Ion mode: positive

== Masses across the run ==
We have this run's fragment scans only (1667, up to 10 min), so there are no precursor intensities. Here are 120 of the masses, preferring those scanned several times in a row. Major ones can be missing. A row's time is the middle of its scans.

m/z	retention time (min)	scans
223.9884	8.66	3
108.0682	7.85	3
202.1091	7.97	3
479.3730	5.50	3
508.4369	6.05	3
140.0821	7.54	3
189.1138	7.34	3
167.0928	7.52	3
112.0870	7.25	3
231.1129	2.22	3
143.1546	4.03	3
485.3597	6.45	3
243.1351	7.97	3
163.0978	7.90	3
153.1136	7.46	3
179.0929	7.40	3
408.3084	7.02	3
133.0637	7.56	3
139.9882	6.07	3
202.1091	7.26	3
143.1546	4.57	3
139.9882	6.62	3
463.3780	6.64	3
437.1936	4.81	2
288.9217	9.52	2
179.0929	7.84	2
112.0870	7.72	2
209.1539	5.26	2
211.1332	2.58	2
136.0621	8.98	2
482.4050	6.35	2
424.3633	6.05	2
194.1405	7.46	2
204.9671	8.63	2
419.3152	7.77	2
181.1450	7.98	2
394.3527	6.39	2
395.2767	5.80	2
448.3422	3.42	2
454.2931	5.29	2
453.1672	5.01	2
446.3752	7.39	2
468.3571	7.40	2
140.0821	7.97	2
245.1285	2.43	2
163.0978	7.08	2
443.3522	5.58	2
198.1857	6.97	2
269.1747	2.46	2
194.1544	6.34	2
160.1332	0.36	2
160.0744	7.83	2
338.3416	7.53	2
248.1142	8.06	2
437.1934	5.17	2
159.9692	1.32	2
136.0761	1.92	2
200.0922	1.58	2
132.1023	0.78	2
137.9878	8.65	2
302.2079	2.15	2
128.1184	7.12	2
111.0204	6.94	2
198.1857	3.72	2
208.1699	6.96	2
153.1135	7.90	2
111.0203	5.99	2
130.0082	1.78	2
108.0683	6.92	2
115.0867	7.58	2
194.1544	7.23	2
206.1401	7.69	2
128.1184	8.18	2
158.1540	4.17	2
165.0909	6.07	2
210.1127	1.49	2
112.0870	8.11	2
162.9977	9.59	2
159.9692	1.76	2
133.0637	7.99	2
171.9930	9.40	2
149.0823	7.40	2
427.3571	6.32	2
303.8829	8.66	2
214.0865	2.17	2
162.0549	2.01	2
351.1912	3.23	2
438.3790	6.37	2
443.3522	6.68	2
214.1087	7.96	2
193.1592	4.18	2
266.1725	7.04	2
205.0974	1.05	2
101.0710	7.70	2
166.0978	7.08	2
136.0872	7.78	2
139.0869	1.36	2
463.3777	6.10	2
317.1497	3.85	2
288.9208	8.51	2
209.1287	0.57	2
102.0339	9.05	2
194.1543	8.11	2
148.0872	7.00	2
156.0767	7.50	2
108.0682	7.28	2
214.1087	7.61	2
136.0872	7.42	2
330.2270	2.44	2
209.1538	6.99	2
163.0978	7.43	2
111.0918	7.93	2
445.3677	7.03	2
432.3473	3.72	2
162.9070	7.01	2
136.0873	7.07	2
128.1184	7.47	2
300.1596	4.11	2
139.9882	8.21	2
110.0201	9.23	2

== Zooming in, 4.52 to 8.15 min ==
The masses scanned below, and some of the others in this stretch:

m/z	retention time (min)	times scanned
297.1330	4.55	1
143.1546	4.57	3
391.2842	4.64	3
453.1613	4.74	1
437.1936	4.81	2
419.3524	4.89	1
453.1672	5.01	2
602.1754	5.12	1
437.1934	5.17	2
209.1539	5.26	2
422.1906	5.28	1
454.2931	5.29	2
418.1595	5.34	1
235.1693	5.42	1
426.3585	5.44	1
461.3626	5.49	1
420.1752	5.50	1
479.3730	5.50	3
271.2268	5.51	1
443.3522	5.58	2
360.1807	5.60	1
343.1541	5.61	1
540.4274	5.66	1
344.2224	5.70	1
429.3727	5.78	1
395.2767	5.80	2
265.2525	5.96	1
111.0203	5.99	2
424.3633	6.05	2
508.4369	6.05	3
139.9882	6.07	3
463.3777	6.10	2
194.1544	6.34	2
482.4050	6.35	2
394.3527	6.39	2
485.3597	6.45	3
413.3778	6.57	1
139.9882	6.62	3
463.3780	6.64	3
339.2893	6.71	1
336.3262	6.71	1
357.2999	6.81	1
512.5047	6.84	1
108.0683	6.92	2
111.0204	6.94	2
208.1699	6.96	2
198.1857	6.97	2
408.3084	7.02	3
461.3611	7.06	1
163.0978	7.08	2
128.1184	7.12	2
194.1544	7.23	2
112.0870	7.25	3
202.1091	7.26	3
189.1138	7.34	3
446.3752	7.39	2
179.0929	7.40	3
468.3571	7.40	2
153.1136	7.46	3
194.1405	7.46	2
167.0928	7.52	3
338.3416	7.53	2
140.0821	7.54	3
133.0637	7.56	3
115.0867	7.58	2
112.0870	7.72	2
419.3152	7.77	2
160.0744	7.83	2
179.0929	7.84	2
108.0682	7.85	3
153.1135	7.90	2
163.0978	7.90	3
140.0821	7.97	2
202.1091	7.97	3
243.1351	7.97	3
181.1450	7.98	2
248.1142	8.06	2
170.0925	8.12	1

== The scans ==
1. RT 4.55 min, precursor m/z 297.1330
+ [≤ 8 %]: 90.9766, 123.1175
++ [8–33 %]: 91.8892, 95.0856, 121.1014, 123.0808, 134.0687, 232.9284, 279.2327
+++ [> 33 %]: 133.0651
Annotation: Best ion formula, uncertain: C15H21O6+.
Fragment ions: m/z 95.0856 C7H11+; m/z 121.1014 C9H13+; m/z 123.0808 C8H11O+; m/z 123.1175 C9H15+; m/z 133.0651 C9H9O+

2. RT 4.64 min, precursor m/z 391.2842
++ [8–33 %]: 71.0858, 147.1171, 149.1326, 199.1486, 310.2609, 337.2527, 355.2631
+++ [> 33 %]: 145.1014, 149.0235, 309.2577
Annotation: [M+H]+ of C24H38O4; probably 12-Ketolithocholic acid, CC(CCC(=O)O)C1CCC2C3CCC4CC(O)CCC4(C)C3CC(=O)C12C or a near isomer. Likely class: Steroids and steroid derivatives.
Fragment ions: m/z 71.0858 C5H11+; m/z 145.1014 C11H13+; m/z 147.1171 C11H15+; m/z 149.0235 C8H5O3+; m/z 149.1326 C11H17+; m/z 199.1486 C15H19+; m/z 309.2577 C23H33+; m/z 337.2527 C24H33O+ (loss of 3 H2O); m/z 355.2631 C24H35O2+ (loss of 2 H2O)
Candidates for C24H38O4 [M+H]+, with the chance of each: 12-Ketolithocholic acid, CC(CCC(=O)O)C1CCC2C3CCC4CC(O)CCC4(C)C3CC(=O)C12C (0.28); 3beta-Hydroxy-11-oxo-5beta-cholan-24-oic Acid, CC(CCC(=O)O)C1CCC2C3CCC4CC(O)CCC4(C)C3C(=O)CC12C (0.12); 3alpha,7beta-Dihydroxy-5beta-chol-22-en-24-oic Acid, CC(C=CC(=O)O)C1CCC2C3C(O)CC4CC(O)CCC4(C)C3CCC12C (0.06); 7beta-Hydroxy-12-oxo-5beta-cholan-24-oic Acid, CC(CCC(=O)O)C1CCC2C3C(O)CC4CCCCC4(C)C3CC(=O)C12C (0.05); something else (0.49)

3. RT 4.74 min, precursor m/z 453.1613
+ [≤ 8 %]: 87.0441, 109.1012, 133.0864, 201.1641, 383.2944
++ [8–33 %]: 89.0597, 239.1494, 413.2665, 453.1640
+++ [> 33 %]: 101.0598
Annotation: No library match. No confident formula. Low-mass fragments fit 133.0864 C6H13O3+, 101.0598 C5H9O2+, 89.0597 C4H9O2+, 87.0441 C4H7O2+.

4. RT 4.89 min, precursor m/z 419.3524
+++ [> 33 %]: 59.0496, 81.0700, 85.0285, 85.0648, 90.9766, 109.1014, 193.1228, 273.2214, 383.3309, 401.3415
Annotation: The ion is C27H47O3+. Likely class: Steroids and steroid derivatives.
Fragment ions: m/z 59.0496 C3H7O+; m/z 81.0700 C6H9+; m/z 85.0285 C4H5O2+; m/z 85.0648 C5H9O+; m/z 109.1014 C8H13+; m/z 193.1228 C12H17O2+; m/z 273.2214 C19H29O+; m/z 383.3309 C27H43O+ (loss of 2 H2O); m/z 401.3415 C27H45O2+ (loss of H2O)

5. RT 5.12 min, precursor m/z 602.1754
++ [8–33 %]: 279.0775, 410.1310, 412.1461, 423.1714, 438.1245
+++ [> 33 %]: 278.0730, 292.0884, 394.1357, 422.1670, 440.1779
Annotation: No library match. No confident formula.

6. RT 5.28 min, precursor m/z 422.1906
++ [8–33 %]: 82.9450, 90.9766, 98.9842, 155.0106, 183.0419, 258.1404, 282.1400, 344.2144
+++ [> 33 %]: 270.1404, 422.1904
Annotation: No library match. No confident formula.

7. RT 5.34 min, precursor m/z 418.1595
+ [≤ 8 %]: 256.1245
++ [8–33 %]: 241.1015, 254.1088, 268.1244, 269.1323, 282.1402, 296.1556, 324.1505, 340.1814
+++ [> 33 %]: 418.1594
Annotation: Best ion formula, uncertain: C21H25FN3O3S+.
Fragment ions: m/z 254.1088 C15H13FN3+; m/z 256.1245 C15H15FN3+; m/z 268.1244 C16H15FN3+; m/z 269.1323 C13H21N2O2S+; m/z 282.1402 C17H17FN3+; m/z 296.1556 C18H19FN3+; m/z 324.1505 C19H19FN3O+ (loss of C2H6O2S); m/z 418.1594 C21H25FN3O3S+ precursor

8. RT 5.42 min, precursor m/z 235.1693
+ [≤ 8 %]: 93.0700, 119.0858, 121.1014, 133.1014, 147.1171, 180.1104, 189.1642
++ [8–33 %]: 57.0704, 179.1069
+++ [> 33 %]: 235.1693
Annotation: The ion is C15H23O2+.
Fragment ions: m/z 57.0704 C4H9+; m/z 93.0700 C7H9+; m/z 119.0858 C9H11+; m/z 121.1014 C9H13+; m/z 133.1014 C10H13+; m/z 147.1171 C11H15+ (loss of C4H8O2); m/z 179.1069 C11H15O2+ (loss of C4H8); m/z 189.1642 C14H21+ (loss of CH2O2); m/z 235.1693 C15H23O2+ precursor

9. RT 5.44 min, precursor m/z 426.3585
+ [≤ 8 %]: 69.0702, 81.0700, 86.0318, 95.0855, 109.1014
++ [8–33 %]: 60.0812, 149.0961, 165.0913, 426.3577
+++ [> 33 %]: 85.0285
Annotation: The ion is C25H48NO4+. Likely class: Fatty Acyls.
Fragment ions: m/z 60.0812 C3H10N+; m/z 69.0702 C5H9+; m/z 81.0700 C6H9+; m/z 85.0285 C4H5O2+; m/z 95.0855 C7H11+; m/z 109.1014 C8H13+; m/z 149.0961 C10H13O+; m/z 165.0913 C10H13O2+; m/z 426.3577 C25H48NO4+ precursor

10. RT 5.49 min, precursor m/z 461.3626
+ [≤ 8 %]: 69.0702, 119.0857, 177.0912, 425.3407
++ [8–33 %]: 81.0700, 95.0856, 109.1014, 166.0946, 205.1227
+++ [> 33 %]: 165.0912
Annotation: The ion is C29H49O4+. Likely class: Prenol lipids.
Fragment ions: m/z 69.0702 C5H9+; m/z 81.0700 C6H9+; m/z 95.0856 C7H11+; m/z 109.1014 C8H13+; m/z 119.0857 C9H11+; m/z 165.0912 C10H13O2+; m/z 177.0912 C11H13O2+; m/z 205.1227 C13H17O2+

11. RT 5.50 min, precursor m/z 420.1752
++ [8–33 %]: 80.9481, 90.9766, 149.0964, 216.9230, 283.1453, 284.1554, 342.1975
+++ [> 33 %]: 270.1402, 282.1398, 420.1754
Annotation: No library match. Ranked ion formulas (unconfirmed): C21H27FN3O3S+ 0.12. Low-mass fragments fit 149.0964 C10H13O+.

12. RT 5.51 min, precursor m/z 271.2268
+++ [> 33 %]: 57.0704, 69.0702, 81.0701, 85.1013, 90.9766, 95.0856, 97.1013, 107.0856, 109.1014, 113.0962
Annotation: Likely formula C16H30O3 ([M+H]+, ion C16H31O3+). Likely class: Fatty Acyls.
Fragment ions: m/z 57.0704 C4H9+; m/z 69.0702 C5H9+; m/z 81.0701 C6H9+; m/z 85.1013 C6H13+; m/z 95.0856 C7H11+; m/z 97.1013 C7H13+; m/z 107.0856 C8H11+; m/z 109.1014 C8H13+; m/z 113.0962 C7H13O+

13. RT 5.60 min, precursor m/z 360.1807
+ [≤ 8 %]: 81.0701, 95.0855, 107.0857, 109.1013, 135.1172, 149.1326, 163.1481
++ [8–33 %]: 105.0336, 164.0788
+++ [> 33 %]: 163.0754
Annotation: Tentatively Di(propylene glycol) dibenzoate, CC(COCC(C)OC(=O)c1ccccc1)OC(=O)c1ccccc1 (C20H22O5, [M+NH4]+).
Fragment ions: m/z 95.0855 C7H11+; m/z 105.0336 C7H5O+; m/z 163.0754 C10H11O2+
Candidates for C20H22O5 [M+NH4]+, with the chance of each: Di(propylene glycol) dibenzoate, CC(COCC(C)OC(=O)c1ccccc1)OC(=O)c1ccccc1 (0.61); 2-(2-benzoyloxypropoxy)propyl benzoate, CC(COC(=O)c1ccccc1)OCC(C)OC(=O)c1ccccc1 (0.14); 2-(1-benzoyloxypropan-2-yloxy)propyl benzoate, CC(COC(=O)c1ccccc1)OC(C)COC(=O)c1ccccc1 (0.06); 3-(3-benzoyloxypropoxy)propyl benzoate, O=C(OCCCOCCCOC(=O)c1ccccc1)c1ccccc1 (0.04); something else (0.15)

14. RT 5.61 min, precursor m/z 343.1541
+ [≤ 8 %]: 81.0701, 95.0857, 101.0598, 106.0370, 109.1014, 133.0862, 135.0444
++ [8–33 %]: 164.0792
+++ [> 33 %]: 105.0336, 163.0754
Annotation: Elutes with scan 13, and the two masses fit one molecule, C20H22O5, as [M+NH4]+ there and [M+H]+ here. So this ion is probably C20H23O5+.
Fragment ions: m/z 105.0336 C7H5O+; m/z 163.0754 C10H11O2+

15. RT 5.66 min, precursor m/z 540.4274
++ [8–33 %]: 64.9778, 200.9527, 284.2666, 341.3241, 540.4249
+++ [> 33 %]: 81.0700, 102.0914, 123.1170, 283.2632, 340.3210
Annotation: Likely formula C31H57NO6 ([M+H]+, ion C31H58NO6+).
Fragment ions: m/z 81.0700 C6H9+; m/z 102.0914 C5H12NO+; m/z 123.1170 C9H15+; m/z 283.2632 C18H35O2+; m/z 340.3210 C21H42NO2+; m/z 540.4249 C31H58NO6+ precursor
Candidates for C31H57NO6 [M+H]+, with the chance of each: CCCCCCCCCCCCCCCC(=O)OCCN1C(C)(C)CC(OC(=O)CCC(=O)O)CC1(C)C (in silico) (0.23); something else (0.77)

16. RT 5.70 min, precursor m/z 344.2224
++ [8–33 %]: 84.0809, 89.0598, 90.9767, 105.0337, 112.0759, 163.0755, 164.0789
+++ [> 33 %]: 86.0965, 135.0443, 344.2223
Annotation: Likely formula C21H29NO3 ([M+H]+, ion C21H30NO3+).
Fragment ions: m/z 84.0809 C5H10N+; m/z 86.0965 C5H12N+; m/z 105.0337 C7H5O+; m/z 112.0759 C6H10NO+; m/z 135.0443 C8H7O2+; m/z 163.0755 C10H11O2+; m/z 344.2223 C21H30NO3+ precursor

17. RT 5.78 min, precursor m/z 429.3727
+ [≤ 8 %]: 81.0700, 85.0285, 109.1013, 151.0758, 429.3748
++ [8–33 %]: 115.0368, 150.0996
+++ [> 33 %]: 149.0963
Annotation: The ion is C29H49O2+. This ion alone may not settle the call.
Fragment ions: m/z 85.0285 C4H5O2+; m/z 149.0963 C10H13O+; m/z 429.3748 C29H49O2+ precursor

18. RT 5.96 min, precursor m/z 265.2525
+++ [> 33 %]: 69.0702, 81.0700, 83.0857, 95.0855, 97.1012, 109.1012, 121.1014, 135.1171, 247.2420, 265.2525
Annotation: FA 18:1, C18H34O2, [M+H-H2O]+ (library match). Compound class: fatty acid.
Fragment ions: m/z 69.0702 C5H9+; m/z 81.0700 C6H9+; m/z 83.0857 C6H11+; m/z 95.0855 C7H11+; m/z 97.1012 C7H13+; m/z 109.1012 C8H13+; m/z 121.1014 C9H13+; m/z 135.1171 C10H15+; m/z 247.2420 C18H31+ (loss of H2O); m/z 265.2525 C18H33O+ precursor

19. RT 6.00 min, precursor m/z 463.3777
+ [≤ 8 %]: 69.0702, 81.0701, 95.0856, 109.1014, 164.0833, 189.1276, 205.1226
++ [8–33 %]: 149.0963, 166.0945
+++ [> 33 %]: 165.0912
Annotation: The ion is C29H51O4+. Likely class: Prenol lipids.
Fragment ions: m/z 81.0701 C6H9+; m/z 95.0856 C7H11+; m/z 149.0963 C10H13O+; m/z 165.0912 C10H13O2+; m/z 189.1276 C13H17O+; m/z 205.1226 C13H17O2+

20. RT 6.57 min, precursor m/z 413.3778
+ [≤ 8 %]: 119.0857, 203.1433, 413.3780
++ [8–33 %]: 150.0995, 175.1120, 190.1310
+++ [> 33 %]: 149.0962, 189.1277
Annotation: The ion is C29H49O+. Likely class: Prenol lipids.
Fragment ions: m/z 119.0857 C9H11+; m/z 149.0962 C10H13O+; m/z 175.1120 C12H15O+; m/z 189.1277 C13H17O+; m/z 203.1433 C14H19O+; m/z 413.3780 C29H49O+ precursor

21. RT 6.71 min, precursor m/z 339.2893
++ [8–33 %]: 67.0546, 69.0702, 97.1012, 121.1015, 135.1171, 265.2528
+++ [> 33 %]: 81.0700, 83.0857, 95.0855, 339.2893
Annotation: Likely formula C21H40O4 ([M+H-H2O]+, ion C21H39O3+). Likely class: Glycerolipids.
Fragment ions: m/z 67.0546 C5H7+; m/z 69.0702 C5H9+; m/z 81.0700 C6H9+; m/z 83.0857 C6H11+; m/z 95.0855 C7H11+; m/z 97.1012 C7H13+; m/z 121.1015 C9H13+; m/z 135.1171 C10H15+; m/z 265.2528 C18H33O+ (loss of C3H6O2); m/z 339.2893 C21H39O3+ precursor

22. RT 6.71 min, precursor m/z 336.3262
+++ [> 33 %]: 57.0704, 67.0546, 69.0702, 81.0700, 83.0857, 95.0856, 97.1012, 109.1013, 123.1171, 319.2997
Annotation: The ion is C22H42NO+.
Fragment ions: m/z 57.0704 C4H9+; m/z 67.0546 C5H7+; m/z 69.0702 C5H9+; m/z 81.0700 C6H9+; m/z 83.0857 C6H11+; m/z 95.0856 C7H11+; m/z 97.1012 C7H13+; m/z 109.1013 C8H13+; m/z 123.1171 C9H15+; m/z 319.2997 C22H39O+ (loss of NH3)

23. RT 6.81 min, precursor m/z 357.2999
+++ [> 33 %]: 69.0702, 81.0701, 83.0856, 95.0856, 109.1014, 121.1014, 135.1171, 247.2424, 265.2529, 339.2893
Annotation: Lipid MG 18:1 (C21H40O4, [M+H]+); chains and positions are not fixed.
Fragment ions: m/z 69.0702 C5H9+; m/z 81.0701 C6H9+; m/z 83.0856 C6H11+; m/z 95.0856 C7H11+; m/z 109.1014 C8H13+; m/z 121.1014 C9H13+; m/z 135.1171 C10H15+; m/z 247.2424 C18H31+; m/z 265.2529 C18H33O+ (loss of C3H8O3); m/z 339.2893 C21H39O3+ (loss of H2O)

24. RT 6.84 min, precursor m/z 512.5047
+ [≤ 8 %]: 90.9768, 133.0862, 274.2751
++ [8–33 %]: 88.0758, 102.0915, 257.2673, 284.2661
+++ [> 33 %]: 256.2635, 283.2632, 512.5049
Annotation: The ion is C32H66NO3+.
Fragment ions: m/z 88.0758 C4H10NO+; m/z 102.0915 C5H12NO+; m/z 256.2635 C16H34NO+; m/z 274.2751 C16H36NO2+; m/z 283.2632 C18H35O2+; m/z 512.5049 C32H66NO3+ precursor

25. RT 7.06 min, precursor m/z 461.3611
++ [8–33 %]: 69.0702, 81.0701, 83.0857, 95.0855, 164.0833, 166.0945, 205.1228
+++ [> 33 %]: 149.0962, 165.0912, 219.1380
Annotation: Likely formula C29H48O4 ([M+H]+, ion C29H49O4+). Likely class: Prenol lipids.
Fragment ions: m/z 69.0702 C5H9+; m/z 81.0701 C6H9+; m/z 83.0857 C6H11+; m/z 95.0855 C7H11+; m/z 149.0962 C10H13O+; m/z 164.0833 C10H12O2+•; m/z 165.0912 C10H13O2+; m/z 205.1228 C13H17O2+; m/z 219.1380 C14H19O2+
Candidates for C29H48O4 [M+H]+, with the chance of each: 13'-carboxy-alpha-tocopherol, Cc1c(C)c2c(c(C)c1O)CCC(C)(CCCC(C)CCCC(C)CCCC(C)C(=O)O)O2 (0.25); CC(=CCCC(C)(O)CCc1c(C)c(O)c(C)c(C)c1O)CCC=C(C)CCCC(C)(C)O (0.04); something else (0.71)

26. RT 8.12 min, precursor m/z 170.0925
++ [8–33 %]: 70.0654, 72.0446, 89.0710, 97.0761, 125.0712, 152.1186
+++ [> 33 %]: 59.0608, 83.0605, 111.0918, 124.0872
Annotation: Likely formula C7H11N3O2 ([M+H]+, ion C7H12N3O2+).
Fragment ions: m/z 59.0608 C2H7N2+; m/z 70.0654 C4H8N+; m/z 72.0446 C3H6NO+ (loss of C4H6N2O); m/z 83.0605 C4H7N2+ (loss of C3H5NO2); m/z 89.0710 C3H9N2O+ (loss of C4H3NO); m/z 97.0761 C5H9N2+ (loss of C2H3NO2); m/z 111.0918 C6H11N2+ (loss of CHNO2); m/z 124.0872 C6H10N3+ (loss of CH2O2); m/z 125.0712 C6H9N2O+ (loss of CH3NO)
Candidates, with the chance of each: 1-Methyl-L-histidine, Cn1cnc(CC(N)C(=O)O)c1 as [M+H]+ (0.06); 3-methylhistidine, C[n+]1c[nH]cc1CC(N)C(=O)O as [M+H]+ (0.06); 2-(1H-imidazol-5-ylmethylamino)propanoic acid, CC(NCc1cnc[nH]1)C(=O)O as [M+H]+ (0.04); something else (0.84)

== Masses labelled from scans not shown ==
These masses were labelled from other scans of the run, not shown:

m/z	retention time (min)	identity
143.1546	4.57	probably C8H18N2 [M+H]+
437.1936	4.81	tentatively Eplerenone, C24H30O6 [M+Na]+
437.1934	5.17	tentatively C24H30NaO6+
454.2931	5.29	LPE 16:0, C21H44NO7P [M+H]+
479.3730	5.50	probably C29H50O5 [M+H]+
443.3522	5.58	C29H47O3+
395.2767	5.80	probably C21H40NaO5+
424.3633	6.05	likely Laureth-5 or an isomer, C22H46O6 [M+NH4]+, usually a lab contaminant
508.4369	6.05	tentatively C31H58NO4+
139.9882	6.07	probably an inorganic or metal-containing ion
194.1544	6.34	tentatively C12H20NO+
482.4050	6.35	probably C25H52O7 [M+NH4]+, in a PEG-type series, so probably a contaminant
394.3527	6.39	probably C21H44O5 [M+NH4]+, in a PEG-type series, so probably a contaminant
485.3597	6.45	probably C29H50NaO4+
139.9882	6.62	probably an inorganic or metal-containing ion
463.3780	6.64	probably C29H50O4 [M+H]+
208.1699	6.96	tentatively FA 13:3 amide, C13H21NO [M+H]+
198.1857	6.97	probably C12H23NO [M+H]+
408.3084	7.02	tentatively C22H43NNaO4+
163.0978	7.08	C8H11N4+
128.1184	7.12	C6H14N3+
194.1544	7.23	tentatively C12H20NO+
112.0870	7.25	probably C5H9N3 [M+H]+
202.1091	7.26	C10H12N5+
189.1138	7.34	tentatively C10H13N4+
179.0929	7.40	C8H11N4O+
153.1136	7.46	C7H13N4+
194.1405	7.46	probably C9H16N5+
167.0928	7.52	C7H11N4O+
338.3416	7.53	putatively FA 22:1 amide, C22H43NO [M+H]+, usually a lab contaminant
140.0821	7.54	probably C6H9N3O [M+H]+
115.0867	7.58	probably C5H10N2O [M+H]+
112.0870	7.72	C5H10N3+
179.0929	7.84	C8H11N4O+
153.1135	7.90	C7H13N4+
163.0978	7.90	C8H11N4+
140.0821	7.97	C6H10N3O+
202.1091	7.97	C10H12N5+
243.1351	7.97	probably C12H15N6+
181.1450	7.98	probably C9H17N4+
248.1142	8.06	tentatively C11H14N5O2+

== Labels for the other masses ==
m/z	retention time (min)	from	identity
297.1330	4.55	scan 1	tentatively C15H21O6+
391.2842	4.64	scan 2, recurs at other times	likely 12-Ketolithocholic acid or an isomer, C24H38O4 [M+H]+ (perhaps background, or a peak's tail)
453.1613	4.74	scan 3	no label
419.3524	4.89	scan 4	C27H47O3+
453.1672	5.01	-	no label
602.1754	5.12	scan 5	no label
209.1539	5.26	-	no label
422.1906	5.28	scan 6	no label
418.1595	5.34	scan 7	tentatively C21H25FN3O3S+
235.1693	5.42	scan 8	C15H23O2+
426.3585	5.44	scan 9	C25H48NO4+
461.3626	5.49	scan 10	C29H49O4+
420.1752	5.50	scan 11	no label
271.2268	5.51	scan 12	probably C16H30O3 [M+H]+
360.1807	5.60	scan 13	tentatively Di(propylene glycol) dibenzoate, C20H22O5 [M+NH4]+, usually a lab contaminant
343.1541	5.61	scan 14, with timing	probably [M+H]+ of the molecule that gives 360.1807 (tentatively Di(propylene glycol) dibenzoate), usually a lab contaminant
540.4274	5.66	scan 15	probably C31H57NO6 [M+H]+
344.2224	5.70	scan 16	probably C21H29NO3 [M+H]+
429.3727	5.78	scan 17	probably C29H49O2+
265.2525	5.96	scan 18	putatively FA 18:1, C18H34O2 [M+H-H2O]+
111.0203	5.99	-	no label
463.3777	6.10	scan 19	C29H51O4+
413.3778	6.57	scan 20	C29H49O+
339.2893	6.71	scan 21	probably C21H40O4 [M+H-H2O]+
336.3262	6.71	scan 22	C22H42NO+
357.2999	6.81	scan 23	MG 18:1, C21H40O4 [M+H]+
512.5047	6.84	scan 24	C32H66NO3+
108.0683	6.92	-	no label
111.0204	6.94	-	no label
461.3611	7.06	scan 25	probably C29H48O4 [M+H]+
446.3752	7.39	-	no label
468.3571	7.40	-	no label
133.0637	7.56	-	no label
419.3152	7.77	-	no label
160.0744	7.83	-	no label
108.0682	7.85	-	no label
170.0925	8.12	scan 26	probably C7H11N3O2 [M+H]+

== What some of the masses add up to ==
- At 5.60 min, 2 masses probably come from one molecule, tentatively Di(propylene glycol) dibenzoate (C20H22O5), usually a lab contaminant: 360.1807 [M+NH4]+ and 343.1541 [M+H]+.